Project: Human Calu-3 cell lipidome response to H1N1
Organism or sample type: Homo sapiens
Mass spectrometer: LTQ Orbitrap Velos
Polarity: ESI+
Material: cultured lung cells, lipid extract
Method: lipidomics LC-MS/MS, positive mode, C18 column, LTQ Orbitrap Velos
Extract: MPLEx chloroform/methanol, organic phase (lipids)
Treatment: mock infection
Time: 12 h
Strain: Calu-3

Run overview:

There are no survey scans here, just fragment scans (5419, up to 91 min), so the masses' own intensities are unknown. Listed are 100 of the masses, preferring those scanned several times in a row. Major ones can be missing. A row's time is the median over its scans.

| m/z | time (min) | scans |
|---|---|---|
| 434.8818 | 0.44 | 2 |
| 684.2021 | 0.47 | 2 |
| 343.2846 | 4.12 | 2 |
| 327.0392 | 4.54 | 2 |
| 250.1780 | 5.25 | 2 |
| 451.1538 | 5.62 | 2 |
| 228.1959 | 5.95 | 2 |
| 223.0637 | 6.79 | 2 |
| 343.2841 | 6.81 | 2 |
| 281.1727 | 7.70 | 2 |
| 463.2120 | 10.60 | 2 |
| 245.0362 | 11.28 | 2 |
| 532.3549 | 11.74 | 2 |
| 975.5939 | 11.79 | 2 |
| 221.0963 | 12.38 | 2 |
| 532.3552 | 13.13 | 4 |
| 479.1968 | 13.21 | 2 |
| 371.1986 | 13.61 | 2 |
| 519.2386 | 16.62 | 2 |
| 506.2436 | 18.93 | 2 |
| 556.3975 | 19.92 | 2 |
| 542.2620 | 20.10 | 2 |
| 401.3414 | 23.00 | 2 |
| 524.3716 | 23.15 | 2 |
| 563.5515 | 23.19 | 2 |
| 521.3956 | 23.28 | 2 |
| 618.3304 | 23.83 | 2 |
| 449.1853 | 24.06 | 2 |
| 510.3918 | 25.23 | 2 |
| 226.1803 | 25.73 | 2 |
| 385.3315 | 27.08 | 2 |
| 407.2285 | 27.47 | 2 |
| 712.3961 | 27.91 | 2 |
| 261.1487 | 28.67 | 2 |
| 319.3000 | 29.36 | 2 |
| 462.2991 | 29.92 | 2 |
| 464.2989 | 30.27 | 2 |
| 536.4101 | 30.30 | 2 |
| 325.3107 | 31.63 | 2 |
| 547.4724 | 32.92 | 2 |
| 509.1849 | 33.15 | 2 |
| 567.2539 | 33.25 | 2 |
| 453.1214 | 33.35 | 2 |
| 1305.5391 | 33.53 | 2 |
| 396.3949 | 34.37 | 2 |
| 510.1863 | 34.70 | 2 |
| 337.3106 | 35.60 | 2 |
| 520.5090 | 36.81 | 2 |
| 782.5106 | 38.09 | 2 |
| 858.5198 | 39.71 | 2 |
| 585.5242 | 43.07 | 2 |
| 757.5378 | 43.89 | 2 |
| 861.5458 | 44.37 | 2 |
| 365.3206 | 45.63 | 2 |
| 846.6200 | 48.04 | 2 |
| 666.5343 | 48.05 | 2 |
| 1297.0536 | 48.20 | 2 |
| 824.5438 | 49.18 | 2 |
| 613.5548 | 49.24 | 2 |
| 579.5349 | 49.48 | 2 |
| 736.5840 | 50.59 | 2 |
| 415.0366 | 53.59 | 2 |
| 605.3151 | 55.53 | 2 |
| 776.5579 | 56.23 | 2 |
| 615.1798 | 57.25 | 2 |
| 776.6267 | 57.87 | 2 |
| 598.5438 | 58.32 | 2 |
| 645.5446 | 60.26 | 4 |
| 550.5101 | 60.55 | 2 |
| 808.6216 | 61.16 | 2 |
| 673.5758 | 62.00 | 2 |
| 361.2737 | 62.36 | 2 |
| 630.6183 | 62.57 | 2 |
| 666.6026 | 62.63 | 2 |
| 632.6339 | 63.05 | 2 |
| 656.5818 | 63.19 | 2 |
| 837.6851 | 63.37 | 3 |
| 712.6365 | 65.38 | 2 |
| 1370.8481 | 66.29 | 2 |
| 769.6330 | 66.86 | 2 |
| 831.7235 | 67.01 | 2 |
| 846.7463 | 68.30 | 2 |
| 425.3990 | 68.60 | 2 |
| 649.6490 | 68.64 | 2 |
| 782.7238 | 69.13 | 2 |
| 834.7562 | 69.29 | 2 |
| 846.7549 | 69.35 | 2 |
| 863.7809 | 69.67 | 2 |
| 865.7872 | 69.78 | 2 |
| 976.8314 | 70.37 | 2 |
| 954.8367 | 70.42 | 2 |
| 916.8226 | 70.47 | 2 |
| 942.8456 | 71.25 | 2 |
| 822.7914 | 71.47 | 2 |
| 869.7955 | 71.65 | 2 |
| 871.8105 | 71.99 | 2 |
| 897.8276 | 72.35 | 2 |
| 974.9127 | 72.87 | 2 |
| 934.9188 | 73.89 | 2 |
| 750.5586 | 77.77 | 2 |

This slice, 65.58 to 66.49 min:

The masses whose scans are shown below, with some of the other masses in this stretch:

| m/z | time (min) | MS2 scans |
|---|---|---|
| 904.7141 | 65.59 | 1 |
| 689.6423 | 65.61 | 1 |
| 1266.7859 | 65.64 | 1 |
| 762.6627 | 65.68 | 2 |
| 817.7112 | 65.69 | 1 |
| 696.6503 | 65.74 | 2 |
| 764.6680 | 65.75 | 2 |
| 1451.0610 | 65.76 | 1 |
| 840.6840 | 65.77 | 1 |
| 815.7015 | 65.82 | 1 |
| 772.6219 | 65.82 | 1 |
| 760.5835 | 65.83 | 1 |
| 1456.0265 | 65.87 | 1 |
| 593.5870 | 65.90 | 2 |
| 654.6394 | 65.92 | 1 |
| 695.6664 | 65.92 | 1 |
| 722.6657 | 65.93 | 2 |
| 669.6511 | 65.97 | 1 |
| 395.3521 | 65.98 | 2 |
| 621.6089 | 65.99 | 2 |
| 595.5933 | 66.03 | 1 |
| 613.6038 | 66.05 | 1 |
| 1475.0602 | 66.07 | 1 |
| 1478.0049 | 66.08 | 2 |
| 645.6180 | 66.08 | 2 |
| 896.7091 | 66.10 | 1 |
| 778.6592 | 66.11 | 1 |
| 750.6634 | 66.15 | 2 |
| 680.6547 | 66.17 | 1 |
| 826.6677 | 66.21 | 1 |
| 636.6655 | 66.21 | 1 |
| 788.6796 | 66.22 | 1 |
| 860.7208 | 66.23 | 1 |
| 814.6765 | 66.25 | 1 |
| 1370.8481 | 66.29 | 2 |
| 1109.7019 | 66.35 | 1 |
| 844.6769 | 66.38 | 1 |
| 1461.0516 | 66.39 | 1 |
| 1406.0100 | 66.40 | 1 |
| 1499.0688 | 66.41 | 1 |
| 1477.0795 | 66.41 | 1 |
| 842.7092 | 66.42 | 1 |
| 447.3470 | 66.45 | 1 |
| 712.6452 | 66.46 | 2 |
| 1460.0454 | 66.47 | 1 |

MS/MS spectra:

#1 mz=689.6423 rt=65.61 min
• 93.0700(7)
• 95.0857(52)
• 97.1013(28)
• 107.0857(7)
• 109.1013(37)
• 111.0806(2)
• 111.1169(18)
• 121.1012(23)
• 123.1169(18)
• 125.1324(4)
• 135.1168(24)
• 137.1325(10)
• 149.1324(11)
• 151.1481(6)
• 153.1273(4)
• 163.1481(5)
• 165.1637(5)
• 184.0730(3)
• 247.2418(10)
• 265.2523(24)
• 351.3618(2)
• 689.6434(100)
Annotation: Best ion formula, uncertain: C45H85O4+.
Fragment ions:
m/z 689.6434 C45H85O4+ (precursor)
m/z 351.3618 C24H47O+
m/z 265.2523 C18H33O+
m/z 247.2418 C18H31+
m/z 165.1637 C12H21+
m/z 163.1481 C12H19+
m/z 153.1273 C10H17O+
m/z 151.1481 C11H19+
m/z 149.1324 C11H17+
m/z 137.1325 C10H17+
m/z 135.1168 C10H15+
m/z 125.1324 C9H17+
m/z 123.1169 C9H15+
m/z 121.1012 C9H13+
m/z 111.1169 C8H15+
m/z 111.0806 C7H11O+
m/z 109.1013 C8H13+
m/z 107.0857 C8H11+
m/z 97.1013 C7H13+
m/z 95.0857 C7H11+
m/z 93.0700 C7H9+

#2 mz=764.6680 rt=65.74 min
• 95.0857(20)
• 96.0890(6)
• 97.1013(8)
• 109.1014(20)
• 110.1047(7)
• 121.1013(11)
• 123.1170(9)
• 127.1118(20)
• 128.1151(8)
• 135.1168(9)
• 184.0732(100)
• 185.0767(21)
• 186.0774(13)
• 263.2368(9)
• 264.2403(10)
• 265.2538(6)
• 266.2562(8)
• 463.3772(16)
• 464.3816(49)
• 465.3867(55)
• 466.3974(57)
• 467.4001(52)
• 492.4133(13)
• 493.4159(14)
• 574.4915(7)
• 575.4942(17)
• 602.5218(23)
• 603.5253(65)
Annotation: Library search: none. No formula scored well. By mass alone: 135.1168 C10H15+, 127.1118 C8H15O+, 123.1170 C9H15+, 121.1013 C9H13+, 109.1014 C8H13+, 97.1013 C7H13+, 95.0857 C7H11+.

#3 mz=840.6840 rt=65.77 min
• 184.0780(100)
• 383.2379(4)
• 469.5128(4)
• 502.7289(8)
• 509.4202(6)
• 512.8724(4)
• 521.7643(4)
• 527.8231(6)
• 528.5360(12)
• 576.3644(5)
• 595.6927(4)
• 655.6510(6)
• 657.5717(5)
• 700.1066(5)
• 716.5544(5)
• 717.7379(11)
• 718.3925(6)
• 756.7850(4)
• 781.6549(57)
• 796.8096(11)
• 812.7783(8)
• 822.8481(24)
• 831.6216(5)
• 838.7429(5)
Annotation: Best ion formula, uncertain: C49H95NO7P+. Some main peaks are unassigned, so the spectrum may be mixed.

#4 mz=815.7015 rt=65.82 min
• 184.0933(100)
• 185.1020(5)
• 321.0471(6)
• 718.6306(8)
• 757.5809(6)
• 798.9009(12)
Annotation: Best ion formula, uncertain: C47H96N2O6P+. This scan alone may not settle the call.

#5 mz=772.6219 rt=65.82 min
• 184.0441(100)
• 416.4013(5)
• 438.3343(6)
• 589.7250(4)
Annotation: Best ion formula, uncertain: C44H87NO7P+.
Fragment ions:
m/z 438.3343 C22H49NO5P+

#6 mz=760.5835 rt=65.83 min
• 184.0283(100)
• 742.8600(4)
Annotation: Best ion formula, uncertain: C42H83NO8P+.
Fragment ions:
m/z 184.0283 C8H9O3P+•

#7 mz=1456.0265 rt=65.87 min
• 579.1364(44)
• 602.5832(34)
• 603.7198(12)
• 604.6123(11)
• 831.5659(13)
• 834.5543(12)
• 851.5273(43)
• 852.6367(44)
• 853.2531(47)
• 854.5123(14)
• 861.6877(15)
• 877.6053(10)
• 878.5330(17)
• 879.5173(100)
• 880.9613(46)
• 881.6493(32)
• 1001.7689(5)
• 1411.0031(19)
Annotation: Best ion formula, uncertain: C81H149O17P2+. This ion alone may not settle the call. Some main peaks are unassigned, so the spectrum may be mixed.

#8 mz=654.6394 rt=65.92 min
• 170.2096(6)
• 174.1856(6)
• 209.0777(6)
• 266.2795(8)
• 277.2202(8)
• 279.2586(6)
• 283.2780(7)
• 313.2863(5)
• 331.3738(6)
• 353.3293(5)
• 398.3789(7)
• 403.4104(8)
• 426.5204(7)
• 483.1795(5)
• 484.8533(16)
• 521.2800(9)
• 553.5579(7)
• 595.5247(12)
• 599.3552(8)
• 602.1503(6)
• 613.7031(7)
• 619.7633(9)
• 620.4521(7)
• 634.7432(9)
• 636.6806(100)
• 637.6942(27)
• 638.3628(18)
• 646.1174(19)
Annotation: Best ion formula, uncertain: C41H84NO4+. This scan alone may not settle the call.

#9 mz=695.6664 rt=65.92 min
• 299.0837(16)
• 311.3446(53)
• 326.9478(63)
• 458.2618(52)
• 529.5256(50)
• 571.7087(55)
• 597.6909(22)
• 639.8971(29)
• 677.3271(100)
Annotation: Best ion formula, uncertain: C43H87N2O4+. This ion alone may not settle the call.

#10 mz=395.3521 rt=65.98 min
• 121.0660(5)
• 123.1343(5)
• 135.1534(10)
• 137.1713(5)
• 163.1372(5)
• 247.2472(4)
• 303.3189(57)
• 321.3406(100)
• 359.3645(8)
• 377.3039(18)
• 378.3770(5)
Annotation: The ion is C25H47O3+. This scan alone may not settle the call.

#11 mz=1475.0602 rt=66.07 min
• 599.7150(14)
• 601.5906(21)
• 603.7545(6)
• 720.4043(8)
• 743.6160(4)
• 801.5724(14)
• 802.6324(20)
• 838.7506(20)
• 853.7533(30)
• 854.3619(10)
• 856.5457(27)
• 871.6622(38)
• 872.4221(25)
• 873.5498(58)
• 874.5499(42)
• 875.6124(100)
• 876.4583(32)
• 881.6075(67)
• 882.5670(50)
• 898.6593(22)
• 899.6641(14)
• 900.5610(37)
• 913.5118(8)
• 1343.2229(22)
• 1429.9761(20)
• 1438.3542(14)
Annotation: Best ion formula, uncertain: C81H152NO17P2+. What was isolated is the M+2 isotope of that ion.

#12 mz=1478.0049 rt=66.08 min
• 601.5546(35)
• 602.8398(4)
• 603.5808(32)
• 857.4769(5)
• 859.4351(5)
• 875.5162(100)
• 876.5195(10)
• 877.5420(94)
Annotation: Best ion formula, uncertain: C81H148NaO17P2+. This scan alone may not settle the call. Some main peaks are unassigned, so the spectrum may be mixed.

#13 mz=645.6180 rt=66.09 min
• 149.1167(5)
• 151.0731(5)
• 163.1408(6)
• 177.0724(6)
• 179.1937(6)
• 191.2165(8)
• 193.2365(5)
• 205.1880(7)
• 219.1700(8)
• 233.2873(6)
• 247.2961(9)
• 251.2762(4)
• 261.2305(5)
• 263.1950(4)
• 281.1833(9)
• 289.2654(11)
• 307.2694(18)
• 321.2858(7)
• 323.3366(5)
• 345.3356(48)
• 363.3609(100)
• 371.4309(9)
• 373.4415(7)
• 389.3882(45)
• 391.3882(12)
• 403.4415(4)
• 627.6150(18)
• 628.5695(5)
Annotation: Best ion formula, uncertain: C43H81O3+.
Fragment ions:
m/z 363.3609 C25H47O+
m/z 345.3356 C21H45O3+
m/z 149.1167 C7H17O3+

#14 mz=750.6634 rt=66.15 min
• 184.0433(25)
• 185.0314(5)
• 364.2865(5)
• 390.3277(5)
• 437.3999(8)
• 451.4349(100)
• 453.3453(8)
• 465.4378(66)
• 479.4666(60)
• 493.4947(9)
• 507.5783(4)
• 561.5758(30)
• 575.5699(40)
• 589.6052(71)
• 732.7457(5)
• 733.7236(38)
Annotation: Best ion formula, uncertain: C46H88NO6+. This scan alone may not settle the call.

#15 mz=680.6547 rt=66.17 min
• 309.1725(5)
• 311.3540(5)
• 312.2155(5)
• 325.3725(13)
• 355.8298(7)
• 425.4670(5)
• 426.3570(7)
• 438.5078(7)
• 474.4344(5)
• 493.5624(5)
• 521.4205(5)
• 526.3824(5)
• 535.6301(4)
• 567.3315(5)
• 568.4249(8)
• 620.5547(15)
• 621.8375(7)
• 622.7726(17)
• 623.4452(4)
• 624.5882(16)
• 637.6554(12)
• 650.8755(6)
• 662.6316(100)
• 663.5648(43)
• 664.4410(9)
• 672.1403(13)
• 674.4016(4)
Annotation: Best ion formula, uncertain: C43H86NO4+. This scan alone may not settle the call. Some main peaks are unassigned, so the spectrum may be mixed.

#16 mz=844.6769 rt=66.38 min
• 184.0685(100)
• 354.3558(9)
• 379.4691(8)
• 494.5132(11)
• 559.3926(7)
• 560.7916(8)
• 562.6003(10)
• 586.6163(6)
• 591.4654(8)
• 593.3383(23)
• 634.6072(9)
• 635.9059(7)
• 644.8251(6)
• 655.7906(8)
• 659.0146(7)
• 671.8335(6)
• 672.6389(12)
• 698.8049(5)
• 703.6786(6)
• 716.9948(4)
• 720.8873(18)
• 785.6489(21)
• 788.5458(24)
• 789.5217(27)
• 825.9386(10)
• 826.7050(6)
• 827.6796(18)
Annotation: Best ion formula, uncertain: C48H95NO8P+.

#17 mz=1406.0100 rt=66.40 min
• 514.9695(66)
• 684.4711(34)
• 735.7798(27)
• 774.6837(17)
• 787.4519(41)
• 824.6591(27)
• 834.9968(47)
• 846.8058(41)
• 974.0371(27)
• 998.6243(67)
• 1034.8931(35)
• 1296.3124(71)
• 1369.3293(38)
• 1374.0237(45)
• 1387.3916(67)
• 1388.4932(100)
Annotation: Best ion formula, uncertain: C77H147O17P2+. This ion alone may not settle the call.

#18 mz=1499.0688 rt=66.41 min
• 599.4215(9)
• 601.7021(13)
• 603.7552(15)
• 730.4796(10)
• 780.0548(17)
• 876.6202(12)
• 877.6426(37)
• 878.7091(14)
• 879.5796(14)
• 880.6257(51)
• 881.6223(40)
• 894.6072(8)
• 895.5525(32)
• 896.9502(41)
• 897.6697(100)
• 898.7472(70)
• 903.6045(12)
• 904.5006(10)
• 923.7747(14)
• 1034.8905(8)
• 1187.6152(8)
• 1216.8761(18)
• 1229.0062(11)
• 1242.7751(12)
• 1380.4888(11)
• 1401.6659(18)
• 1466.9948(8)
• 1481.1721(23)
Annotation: Best ion formula, uncertain: C83H154NO17P2+. Some main peaks are unassigned, so the spectrum may be mixed.

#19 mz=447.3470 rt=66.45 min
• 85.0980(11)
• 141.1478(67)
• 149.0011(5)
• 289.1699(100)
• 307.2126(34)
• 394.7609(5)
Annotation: Best ion formula, uncertain: C28H47O4+. This scan alone may not settle the call. Some main peaks are unassigned, so the spectrum may be mixed.

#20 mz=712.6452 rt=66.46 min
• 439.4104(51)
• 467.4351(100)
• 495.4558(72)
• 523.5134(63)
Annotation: Best ion formula, uncertain: C43H86NO6+. This scan alone may not settle the call.

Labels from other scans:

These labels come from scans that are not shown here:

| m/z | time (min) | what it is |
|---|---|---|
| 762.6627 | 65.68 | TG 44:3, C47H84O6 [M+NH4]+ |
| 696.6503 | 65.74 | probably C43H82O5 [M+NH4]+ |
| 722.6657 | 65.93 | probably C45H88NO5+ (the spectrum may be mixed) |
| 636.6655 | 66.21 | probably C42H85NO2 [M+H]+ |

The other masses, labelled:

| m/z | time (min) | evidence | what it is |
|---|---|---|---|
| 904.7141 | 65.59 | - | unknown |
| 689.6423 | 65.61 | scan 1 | tentatively C45H85O4+ |
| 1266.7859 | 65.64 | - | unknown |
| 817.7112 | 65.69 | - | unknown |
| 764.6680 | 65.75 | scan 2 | unknown |
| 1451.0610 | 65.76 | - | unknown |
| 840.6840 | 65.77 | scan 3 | tentatively C49H95NO7P+ (the spectrum may be mixed) |
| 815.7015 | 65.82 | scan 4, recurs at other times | tentatively C47H96N2O6P+ (perhaps background, or a peak's tail) |
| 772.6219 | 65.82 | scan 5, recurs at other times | tentatively C44H87NO7P+ (perhaps background, or a peak's tail) |
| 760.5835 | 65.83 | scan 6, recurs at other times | tentatively C42H83NO8P+ (perhaps background, or a peak's tail) |
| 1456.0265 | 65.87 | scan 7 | tentatively C81H149O17P2+ (the spectrum may be mixed) |
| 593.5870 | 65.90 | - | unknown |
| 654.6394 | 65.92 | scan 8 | tentatively C41H84NO4+ |
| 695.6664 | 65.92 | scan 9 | tentatively C43H87N2O4+ |
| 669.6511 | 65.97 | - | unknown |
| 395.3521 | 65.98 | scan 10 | probably C25H47O3+ |
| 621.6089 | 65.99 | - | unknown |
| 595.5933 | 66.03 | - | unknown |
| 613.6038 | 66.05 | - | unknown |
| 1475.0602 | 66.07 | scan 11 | perhaps an isotope peak of C81H152NO17P2+ |
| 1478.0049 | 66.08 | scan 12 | tentatively C81H148NaO17P2+ (the spectrum may be mixed) |
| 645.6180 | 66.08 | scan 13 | tentatively C43H81O3+ |
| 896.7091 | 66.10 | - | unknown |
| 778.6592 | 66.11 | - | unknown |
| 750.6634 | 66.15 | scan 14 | tentatively C46H88NO6+ |
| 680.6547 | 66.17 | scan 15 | tentatively C43H86NO4+ (the spectrum may be mixed) |
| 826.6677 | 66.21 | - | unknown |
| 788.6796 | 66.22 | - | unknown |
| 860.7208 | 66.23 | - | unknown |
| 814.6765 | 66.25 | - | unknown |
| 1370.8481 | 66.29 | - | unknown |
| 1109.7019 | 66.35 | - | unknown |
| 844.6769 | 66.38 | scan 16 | tentatively C48H95NO8P+ |
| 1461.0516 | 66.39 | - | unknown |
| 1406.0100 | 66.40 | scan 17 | tentatively C77H147O17P2+ |
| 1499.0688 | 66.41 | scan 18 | tentatively C83H154NO17P2+ (the spectrum may be mixed) |
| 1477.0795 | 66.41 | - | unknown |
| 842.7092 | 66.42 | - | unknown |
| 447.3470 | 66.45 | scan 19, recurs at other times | tentatively C28H47O4+ (the spectrum may be mixed) (perhaps background, or a peak's tail) |
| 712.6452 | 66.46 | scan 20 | tentatively C43H86NO6+ |
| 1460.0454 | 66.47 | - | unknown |